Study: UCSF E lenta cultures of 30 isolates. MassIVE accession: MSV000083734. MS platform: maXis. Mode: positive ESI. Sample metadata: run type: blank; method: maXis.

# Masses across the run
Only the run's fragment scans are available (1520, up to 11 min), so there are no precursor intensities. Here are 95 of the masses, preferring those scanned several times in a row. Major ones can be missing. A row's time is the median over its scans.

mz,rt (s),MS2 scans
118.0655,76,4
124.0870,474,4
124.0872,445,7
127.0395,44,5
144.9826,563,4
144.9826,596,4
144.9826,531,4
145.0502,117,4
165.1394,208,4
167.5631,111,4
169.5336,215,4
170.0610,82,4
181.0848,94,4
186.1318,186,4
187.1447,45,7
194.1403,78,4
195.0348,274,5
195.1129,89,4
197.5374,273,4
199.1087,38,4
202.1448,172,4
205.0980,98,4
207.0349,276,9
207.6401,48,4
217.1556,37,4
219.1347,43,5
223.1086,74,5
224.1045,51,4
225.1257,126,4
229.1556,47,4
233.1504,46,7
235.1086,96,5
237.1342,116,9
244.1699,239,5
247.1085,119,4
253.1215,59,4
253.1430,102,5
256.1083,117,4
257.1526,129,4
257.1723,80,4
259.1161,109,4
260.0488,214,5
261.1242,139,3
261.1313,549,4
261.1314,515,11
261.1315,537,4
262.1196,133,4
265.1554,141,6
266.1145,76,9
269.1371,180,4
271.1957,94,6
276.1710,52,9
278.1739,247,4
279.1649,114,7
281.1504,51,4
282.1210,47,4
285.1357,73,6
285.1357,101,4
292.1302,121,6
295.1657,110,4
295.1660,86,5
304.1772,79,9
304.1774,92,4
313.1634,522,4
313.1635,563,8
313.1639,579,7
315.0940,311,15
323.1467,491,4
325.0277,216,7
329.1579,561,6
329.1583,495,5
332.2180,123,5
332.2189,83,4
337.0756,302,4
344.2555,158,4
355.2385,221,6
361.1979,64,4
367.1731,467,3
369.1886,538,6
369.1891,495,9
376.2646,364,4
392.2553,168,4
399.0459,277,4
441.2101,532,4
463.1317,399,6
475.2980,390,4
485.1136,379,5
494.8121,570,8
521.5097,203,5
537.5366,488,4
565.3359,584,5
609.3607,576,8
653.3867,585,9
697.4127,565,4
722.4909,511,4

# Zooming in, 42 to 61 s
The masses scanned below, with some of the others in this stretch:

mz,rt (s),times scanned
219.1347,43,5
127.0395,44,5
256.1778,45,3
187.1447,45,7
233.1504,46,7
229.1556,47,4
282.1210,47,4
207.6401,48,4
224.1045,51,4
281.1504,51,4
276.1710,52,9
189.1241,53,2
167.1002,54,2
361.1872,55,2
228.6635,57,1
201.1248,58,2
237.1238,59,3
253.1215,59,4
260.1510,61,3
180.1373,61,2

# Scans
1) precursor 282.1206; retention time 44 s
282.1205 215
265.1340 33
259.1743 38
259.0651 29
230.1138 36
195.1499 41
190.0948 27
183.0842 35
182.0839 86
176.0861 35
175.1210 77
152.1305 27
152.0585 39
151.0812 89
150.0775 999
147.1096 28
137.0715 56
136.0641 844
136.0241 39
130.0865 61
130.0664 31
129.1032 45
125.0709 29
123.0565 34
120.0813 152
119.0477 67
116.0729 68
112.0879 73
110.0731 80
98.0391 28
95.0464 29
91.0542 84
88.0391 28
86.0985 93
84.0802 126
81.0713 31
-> Ion formula probably C11H16N5O4+. Estimated probability 0.69. Likely class: Purine nucleosides.
Annotated peaks: 84.0802 C5H10N+; 91.0542 C7H7+; 112.0879 C5H10N3+; 120.0813 C8H10N+; 129.1032 C6H13N2O+; 130.0865 C6H12NO2+; 136.0641 C7H8N2O+•; 137.0715 C7H9N2O+; 150.0775 C6H8N5+; 282.1205 C11H16N5O4+ (precursor)

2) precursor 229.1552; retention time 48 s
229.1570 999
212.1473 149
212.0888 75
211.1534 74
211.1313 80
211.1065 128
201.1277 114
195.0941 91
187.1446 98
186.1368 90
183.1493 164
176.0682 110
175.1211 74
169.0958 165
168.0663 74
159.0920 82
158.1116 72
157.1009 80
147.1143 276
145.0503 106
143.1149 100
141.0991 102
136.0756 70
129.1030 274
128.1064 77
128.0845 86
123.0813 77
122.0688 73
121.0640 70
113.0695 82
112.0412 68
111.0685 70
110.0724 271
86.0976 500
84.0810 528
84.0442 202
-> Ion formula probably C11H21N2O3+. Estimated probability 0.84.
Annotated peaks: 84.0442 C4H6NO+; 84.0810 C5H10N+; 86.0976 C5H12N+; 123.0813 C8H11O+; 129.1030 C6H13N2O+; 136.0756 C8H10NO+; 147.1143 C6H15N2O2+; 159.0920 C10H11N2+; 183.1493 C10H19N2O+; 187.1446 C9H19N2O2+; 229.1570 C11H21N2O3+ (precursor)

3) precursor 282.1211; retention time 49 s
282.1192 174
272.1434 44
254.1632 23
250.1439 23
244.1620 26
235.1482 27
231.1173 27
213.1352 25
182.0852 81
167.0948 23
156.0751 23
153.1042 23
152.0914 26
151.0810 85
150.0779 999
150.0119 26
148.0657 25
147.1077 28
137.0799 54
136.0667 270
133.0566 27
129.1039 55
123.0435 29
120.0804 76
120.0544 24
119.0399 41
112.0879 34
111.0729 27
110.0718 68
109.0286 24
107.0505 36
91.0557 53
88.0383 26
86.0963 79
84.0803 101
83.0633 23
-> The ion is C11H16N5O4+. Estimated probability 0.98. Likely class: Purine nucleosides.
Annotated peaks: 84.0803 C5H10N+; 86.0963 C5H12N+; 110.0718 C5H8N3+; 120.0804 C8H10N+; 150.0779 C6H8N5+; 282.1192 C11H16N5O4+ (precursor)

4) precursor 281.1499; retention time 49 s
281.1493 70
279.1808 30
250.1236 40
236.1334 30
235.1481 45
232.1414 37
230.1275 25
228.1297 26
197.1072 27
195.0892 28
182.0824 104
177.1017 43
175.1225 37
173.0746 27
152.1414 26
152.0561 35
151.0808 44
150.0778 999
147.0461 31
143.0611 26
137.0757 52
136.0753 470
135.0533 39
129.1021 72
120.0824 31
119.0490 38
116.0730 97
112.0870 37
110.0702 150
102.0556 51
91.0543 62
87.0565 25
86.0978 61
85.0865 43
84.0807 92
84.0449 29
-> Ion formula probably C14H21N2O4+.

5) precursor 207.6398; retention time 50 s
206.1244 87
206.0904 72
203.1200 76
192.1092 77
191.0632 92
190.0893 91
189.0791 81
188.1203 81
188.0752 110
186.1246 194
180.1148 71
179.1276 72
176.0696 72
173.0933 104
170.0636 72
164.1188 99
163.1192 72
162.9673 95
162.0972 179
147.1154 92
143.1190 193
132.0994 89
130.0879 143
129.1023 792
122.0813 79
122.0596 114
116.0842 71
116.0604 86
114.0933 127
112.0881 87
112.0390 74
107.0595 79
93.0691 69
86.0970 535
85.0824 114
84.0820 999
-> Not annotated.

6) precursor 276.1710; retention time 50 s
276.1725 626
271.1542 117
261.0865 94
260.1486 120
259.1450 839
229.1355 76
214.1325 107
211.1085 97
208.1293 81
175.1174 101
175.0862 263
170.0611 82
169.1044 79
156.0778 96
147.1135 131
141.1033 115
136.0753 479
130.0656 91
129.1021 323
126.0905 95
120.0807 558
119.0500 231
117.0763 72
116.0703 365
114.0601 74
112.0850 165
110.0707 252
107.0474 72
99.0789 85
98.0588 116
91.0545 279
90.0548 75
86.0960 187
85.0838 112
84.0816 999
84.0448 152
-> Ion formula probably C15H22N3O2+. Estimated probability 0.63.
Annotated peaks: 84.0448 C4H6NO+; 84.0816 C5H10N+; 86.0960 C5H12N+; 90.0548 C3H8NO2+; 91.0545 C7H7+; 110.0707 C5H8N3+; 116.0703 C5H10NO2+; 119.0500 C8H7O+; 120.0807 C8H10N+; 129.1021 C6H13N2O+; 130.0656 C9H8N+; 136.0753 C8H10NO+; 141.1033 C7H13N2O+; 147.1135 C6H15N2O2+; 156.0778 C6H10N3O2+; 175.0862 C10H11N2O+; 229.1355 C14H17N2O+; 259.1450 C15H19N2O2+; 276.1725 C15H22N3O2+ (precursor)
Candidates for C15H23N3O3 [M+H-H2O]+, with the chance of each: Lysylphenylalanine, NCCCCC(N)C(=O)NC(Cc1ccccc1)C(=O)O: 14%; none of these: 86%

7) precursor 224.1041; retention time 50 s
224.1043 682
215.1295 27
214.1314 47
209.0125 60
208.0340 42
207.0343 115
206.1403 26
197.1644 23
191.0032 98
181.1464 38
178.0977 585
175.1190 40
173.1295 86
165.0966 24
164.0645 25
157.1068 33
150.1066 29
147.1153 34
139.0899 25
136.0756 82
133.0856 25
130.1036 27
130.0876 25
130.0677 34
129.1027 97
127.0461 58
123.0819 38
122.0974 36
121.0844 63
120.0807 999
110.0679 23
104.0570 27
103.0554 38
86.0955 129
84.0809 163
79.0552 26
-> Ion formula probably C10H14N3O3+. This scan alone may not settle the call. Estimated probability 0.74.
Annotated peaks: 84.0809 C5H10N+; 120.0807 C8H10N+; 136.0756 C8H10NO+; 178.0977 C9H12N3O+; 224.1043 C10H14N3O3+ (precursor)

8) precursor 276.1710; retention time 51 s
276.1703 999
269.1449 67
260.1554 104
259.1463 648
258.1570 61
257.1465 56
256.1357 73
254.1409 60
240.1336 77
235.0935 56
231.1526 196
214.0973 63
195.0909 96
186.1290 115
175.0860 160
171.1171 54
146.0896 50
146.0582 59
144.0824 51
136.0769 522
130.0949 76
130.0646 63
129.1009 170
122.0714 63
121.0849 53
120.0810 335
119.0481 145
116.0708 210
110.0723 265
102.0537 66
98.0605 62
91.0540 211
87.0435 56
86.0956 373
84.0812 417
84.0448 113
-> The ion is C15H22N3O2+. Estimated probability 0.99.
Annotated peaks: 84.0448 C4H6NO+; 84.0812 C5H10N+; 87.0435 C4H7O2+; 91.0540 C7H7+; 98.0605 C5H8NO+; 110.0723 C5H8N3+; 116.0708 C5H10NO2+; 119.0481 C6H5N3+•; 120.0810 C8H10N+; 122.0714 C6H8N3+; 136.0769 C8H10NO+; 171.1171 C13H15+; 186.1290 C13H16N+; 214.0973 C12H12N3O+; 259.1463 C15H19N2O2+; 276.1703 C15H22N3O2+ (precursor)
Candidates for C15H21N3O2 [M+H]+, with the chance of each: 3-(4-aminobutyl)-6-benzylpiperazine-2,5-dione, NCCCCC1NC(=O)C(Cc2ccccc2)NC1=O: 21%; CC(C)C1(C)N=C(C(N)Cc2ccc(O)cc2)NC1=O: 6%; none of these: 73%

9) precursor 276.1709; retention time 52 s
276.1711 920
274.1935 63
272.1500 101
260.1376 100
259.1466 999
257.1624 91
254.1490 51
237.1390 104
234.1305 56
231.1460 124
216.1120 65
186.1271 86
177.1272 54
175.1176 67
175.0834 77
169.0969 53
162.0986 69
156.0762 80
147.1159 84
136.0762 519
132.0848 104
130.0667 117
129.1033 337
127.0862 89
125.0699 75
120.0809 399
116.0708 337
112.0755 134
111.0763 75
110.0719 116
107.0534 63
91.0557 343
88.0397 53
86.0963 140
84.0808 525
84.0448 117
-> The ion is C15H22N3O2+. Estimated probability 1.00.
Annotated peaks: 84.0448 C4H6NO+; 84.0808 C5H10N+; 86.0963 C5H12N+; 88.0397 C3H6NO2+; 110.0719 C5H8N3+; 112.0755 C6H10NO+; 116.0708 C5H10NO2+; 120.0809 C8H10N+; 127.0862 C6H11N2O+; 129.1033 C6H13N2O+; 136.0762 C8H10NO+; 169.0969 C8H13N2O2+; 177.1272 C12H17O+; 259.1466 C15H19N2O2+; 276.1711 C15H22N3O2+ (precursor)
Candidates for C15H21N3O2 [M+H]+, with the chance of each: 3-(4-aminobutyl)-6-benzylpiperazine-2,5-dione, NCCCCC1NC(=O)C(Cc2ccccc2)NC1=O: 41%; none of these: 59%

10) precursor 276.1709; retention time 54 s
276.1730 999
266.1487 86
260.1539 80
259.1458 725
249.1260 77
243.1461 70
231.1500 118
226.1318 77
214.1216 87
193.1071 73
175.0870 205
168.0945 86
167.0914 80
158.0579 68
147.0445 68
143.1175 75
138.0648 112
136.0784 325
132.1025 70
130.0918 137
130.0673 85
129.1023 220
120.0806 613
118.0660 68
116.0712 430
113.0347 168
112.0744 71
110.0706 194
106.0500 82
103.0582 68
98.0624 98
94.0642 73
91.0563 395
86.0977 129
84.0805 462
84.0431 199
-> The ion is C15H22N3O2+. Estimated probability 1.00.
Annotated peaks: 84.0805 C5H10N+; 86.0977 C5H12N+; 113.0347 C4H5N2O2+; 116.0712 C5H10NO2+; 118.0660 C8H8N+; 120.0806 C8H10N+; 129.1023 C6H13N2O+; 132.1025 C6H14NO2+; 143.1175 C7H15N2O+; 147.0445 C9H7O2+; 168.0945 C13H12+•; 175.0870 C10H11N2O+; 231.1500 C14H19N2O+; 259.1458 C15H19N2O2+; 260.1539 C15H20N2O2+•; 276.1730 C15H22N3O2+ (precursor)
Candidates for C15H21N3O2 [M+H]+, with the chance of each: 3-(4-aminobutyl)-6-benzylpiperazine-2,5-dione, NCCCCC1NC(=O)C(Cc2ccccc2)NC1=O: 41%; none of these: 59%

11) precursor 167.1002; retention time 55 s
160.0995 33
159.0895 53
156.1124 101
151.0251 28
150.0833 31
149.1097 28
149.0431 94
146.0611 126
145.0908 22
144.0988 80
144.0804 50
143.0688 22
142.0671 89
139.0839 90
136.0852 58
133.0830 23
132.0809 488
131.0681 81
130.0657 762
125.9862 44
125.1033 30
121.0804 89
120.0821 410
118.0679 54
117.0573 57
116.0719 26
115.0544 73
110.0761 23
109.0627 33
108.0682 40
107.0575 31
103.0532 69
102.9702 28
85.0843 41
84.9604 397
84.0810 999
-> Not annotated.

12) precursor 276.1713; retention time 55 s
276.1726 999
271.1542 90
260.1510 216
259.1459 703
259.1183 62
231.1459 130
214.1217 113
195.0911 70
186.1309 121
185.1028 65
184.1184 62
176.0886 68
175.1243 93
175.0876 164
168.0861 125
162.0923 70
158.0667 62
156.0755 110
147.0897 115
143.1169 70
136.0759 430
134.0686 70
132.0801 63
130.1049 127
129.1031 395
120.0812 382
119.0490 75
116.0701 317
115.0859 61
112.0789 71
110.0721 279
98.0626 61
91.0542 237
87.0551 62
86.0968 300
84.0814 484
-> C15H22N3O2+; most likely C15H21N3O2 as [M+H]+. No structure assigned. Estimated probability 0.72.
Annotated peaks: 84.0814 C5H10N+; 86.0968 C5H12N+; 87.0551 C3H7N2O+; 91.0542 C7H7+; 110.0721 C5H8N3+; 116.0701 C5H10NO2+; 119.0490 C8H7O+; 120.0812 C8H10N+; 129.1031 C6H13N2O+; 136.0759 C8H10NO+; 162.0923 C10H12NO+; 175.0876 C10H11N2O+; 175.1243 C11H15N2+; 259.1459 C15H19N2O2+; 276.1726 C15H22N3O2+ (precursor)

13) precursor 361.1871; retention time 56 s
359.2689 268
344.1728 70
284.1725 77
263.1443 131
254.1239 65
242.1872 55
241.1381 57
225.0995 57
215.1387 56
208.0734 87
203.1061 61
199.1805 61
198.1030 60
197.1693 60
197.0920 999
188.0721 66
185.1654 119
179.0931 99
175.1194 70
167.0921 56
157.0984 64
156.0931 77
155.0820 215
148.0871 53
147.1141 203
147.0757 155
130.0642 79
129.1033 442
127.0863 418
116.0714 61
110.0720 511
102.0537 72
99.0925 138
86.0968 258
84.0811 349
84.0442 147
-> Candidate ion formulas, none certain: C18H25N4O4+, score 0.20. Fragments with one fitting formula: 148.0871 C8H10N3+, 129.1033 C6H13N2O+, 116.0714 C5H10NO2+, 99.0925 C5H11N2+, 86.0968 C5H12N+, 84.0811 C5H10N+, 84.0442 C4H6NO+.

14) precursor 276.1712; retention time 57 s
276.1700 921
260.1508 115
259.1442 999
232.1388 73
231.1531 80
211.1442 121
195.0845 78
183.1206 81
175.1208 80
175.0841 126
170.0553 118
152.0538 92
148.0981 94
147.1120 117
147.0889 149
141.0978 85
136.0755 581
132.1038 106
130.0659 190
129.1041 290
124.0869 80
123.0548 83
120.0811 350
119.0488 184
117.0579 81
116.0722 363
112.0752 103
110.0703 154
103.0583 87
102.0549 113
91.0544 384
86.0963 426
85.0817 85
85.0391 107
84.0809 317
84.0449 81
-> The ion is C15H22N3O2+. Estimated probability 0.99. Likely class: Carboxylic acids and derivatives.
Annotated peaks: 84.0449 C4H6NO+; 84.0809 C5H10N+; 85.0391 C3H5N2O+; 86.0963 C5H12N+; 91.0544 C7H7+; 102.0549 C4H8NO2+; 112.0752 C6H10NO+; 119.0488 C8H7O+; 120.0811 C8H10N+; 123.0548 C6H7N2O+; 124.0869 C6H10N3+; 130.0659 C9H8N+; 136.0755 C8H10NO+; 211.1442 C11H19N2O2+; 259.1442 C15H19N2O2+; 276.1700 C15H22N3O2+ (precursor)
Candidates for C15H21N3O2 [M+H]+, with the chance of each: 3-(4-aminobutyl)-6-benzylpiperazine-2,5-dione, NCCCCC1NC(=O)C(Cc2ccccc2)NC1=O: 21%; CC(C)C1(C)N=C(C(N)Cc2ccc(O)cc2)NC1=O: 6%; none of these: 73%

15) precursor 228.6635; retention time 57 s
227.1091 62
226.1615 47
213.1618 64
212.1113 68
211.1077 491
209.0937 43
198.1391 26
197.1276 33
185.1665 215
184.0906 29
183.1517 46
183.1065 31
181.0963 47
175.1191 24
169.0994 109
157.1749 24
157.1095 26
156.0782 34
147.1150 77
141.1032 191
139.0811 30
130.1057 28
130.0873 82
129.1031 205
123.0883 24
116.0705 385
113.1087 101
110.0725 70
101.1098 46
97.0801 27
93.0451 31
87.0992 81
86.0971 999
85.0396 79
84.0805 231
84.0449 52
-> Not annotated.

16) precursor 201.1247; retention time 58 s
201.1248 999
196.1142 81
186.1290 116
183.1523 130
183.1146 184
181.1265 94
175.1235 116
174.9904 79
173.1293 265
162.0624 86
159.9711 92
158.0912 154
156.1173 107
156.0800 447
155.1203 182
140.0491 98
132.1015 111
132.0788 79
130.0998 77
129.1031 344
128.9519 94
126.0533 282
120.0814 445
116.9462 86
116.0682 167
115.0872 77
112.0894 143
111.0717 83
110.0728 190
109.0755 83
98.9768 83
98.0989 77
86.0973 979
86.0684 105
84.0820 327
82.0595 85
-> C9H17N2O3+; most likely C9H16N2O3 as [M+H]+. No structure assigned. This scan alone may not settle the call. Estimated probability 0.76.
Annotated peaks: 84.0820 C5H10N+; 86.0973 C5H12N+; 109.0755 C6H9N2+; 115.0872 C5H11N2O+; 120.0814 C8H10N+; 129.1031 C6H13N2O+; 132.1015 C6H14NO2+; 173.1293 C8H17N2O2+; 183.1146 C9H15N2O2+; 201.1248 C9H17N2O3+ (precursor)

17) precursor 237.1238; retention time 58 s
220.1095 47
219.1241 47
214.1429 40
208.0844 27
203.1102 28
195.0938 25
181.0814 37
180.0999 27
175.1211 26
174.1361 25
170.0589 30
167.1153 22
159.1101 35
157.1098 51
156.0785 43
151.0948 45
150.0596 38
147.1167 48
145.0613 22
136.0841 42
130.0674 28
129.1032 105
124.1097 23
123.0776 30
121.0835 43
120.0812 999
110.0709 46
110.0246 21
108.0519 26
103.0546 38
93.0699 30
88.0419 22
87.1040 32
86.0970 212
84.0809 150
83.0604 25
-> C12H17N2O3+; most likely C12H16N2O3 as [M+H]+. No structure assigned. Estimated probability 0.94.
Annotated peaks: 84.0809 C5H10N+; 86.0970 C5H12N+; 120.0812 C8H10N+; 129.1032 C6H13N2O+; 147.1167 C11H15+

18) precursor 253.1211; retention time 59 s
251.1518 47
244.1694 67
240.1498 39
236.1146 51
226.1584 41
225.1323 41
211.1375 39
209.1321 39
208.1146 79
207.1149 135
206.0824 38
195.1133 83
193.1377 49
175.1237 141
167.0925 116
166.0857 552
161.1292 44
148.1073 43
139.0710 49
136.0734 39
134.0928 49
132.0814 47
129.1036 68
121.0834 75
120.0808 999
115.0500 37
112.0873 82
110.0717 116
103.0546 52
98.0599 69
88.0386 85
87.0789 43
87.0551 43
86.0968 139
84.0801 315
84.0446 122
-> Tentatively Ser-phe, NC(CO)C(=O)NC(Cc1ccccc1)C(=O)O or a related isomer (C12H16N2O4, [M+H]+). Estimated probability 0.59.
Annotated peaks: 84.0446 C4H6NO+; 84.0801 C5H10N+; 86.0968 C5H12N+; 87.0551 C3H7N2O+; 88.0386 C3H6NO2+; 98.0599 C5H8NO+; 103.0546 C8H7+; 120.0808 C8H10N+; 129.1036 C6H13N2O+; 132.0814 C9H10N+; 139.0710 C3H11N2O4+; 175.1237 C11H15N2+; 195.1133 C10H15N2O2+; 207.1149 C11H15N2O2+
Candidates for C12H16N2O4 [M+H]+, with the chance of each: Ser-phe, NC(CO)C(=O)NC(Cc1ccccc1)C(=O)O: 32%; none of these: 68%

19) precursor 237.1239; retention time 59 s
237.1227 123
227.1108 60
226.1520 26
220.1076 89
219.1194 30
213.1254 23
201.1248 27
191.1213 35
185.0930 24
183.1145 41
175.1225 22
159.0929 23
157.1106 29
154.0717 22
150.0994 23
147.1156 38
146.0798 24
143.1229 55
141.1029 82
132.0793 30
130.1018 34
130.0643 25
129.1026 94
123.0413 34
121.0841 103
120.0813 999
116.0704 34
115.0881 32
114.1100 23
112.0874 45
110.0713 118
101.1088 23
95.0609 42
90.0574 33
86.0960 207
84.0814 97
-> C12H17N2O3+; most likely C12H16N2O3 as [M+H]+. No structure assigned. Estimated probability 0.94.
Annotated peaks: 84.0814 C5H10N+; 86.0960 C5H12N+; 95.0609 C5H7N2+; 120.0813 C8H10N+; 129.1026 C6H13N2O+; 141.1029 C7H13N2O+; 183.1145 C9H15N2O2+; 237.1227 C12H17N2O3+ (precursor)

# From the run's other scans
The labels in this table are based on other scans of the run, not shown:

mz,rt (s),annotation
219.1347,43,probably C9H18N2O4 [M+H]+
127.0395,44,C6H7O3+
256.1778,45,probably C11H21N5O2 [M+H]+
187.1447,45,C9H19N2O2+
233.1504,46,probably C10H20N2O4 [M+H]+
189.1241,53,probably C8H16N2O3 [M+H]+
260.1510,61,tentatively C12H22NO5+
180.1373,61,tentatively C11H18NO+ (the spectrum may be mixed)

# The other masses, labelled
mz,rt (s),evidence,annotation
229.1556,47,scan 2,tentatively C11H21N2O3+
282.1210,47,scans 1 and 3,tentatively C11H16N5O4+
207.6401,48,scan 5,unknown
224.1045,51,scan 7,tentatively C10H14N3O3+
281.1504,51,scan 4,tentatively C14H21N2O4+
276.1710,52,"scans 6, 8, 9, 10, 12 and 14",probably C15H21N3O2 [M+H]+
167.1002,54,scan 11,unknown
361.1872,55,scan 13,unknown
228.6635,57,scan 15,unknown
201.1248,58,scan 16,probably C9H16N2O3 [M+H]+
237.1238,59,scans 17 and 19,probably C12H16N2O3 [M+H]+
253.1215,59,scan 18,"tentatively Ser-phe or an isomer, C12H16N2O4 [M+H]+"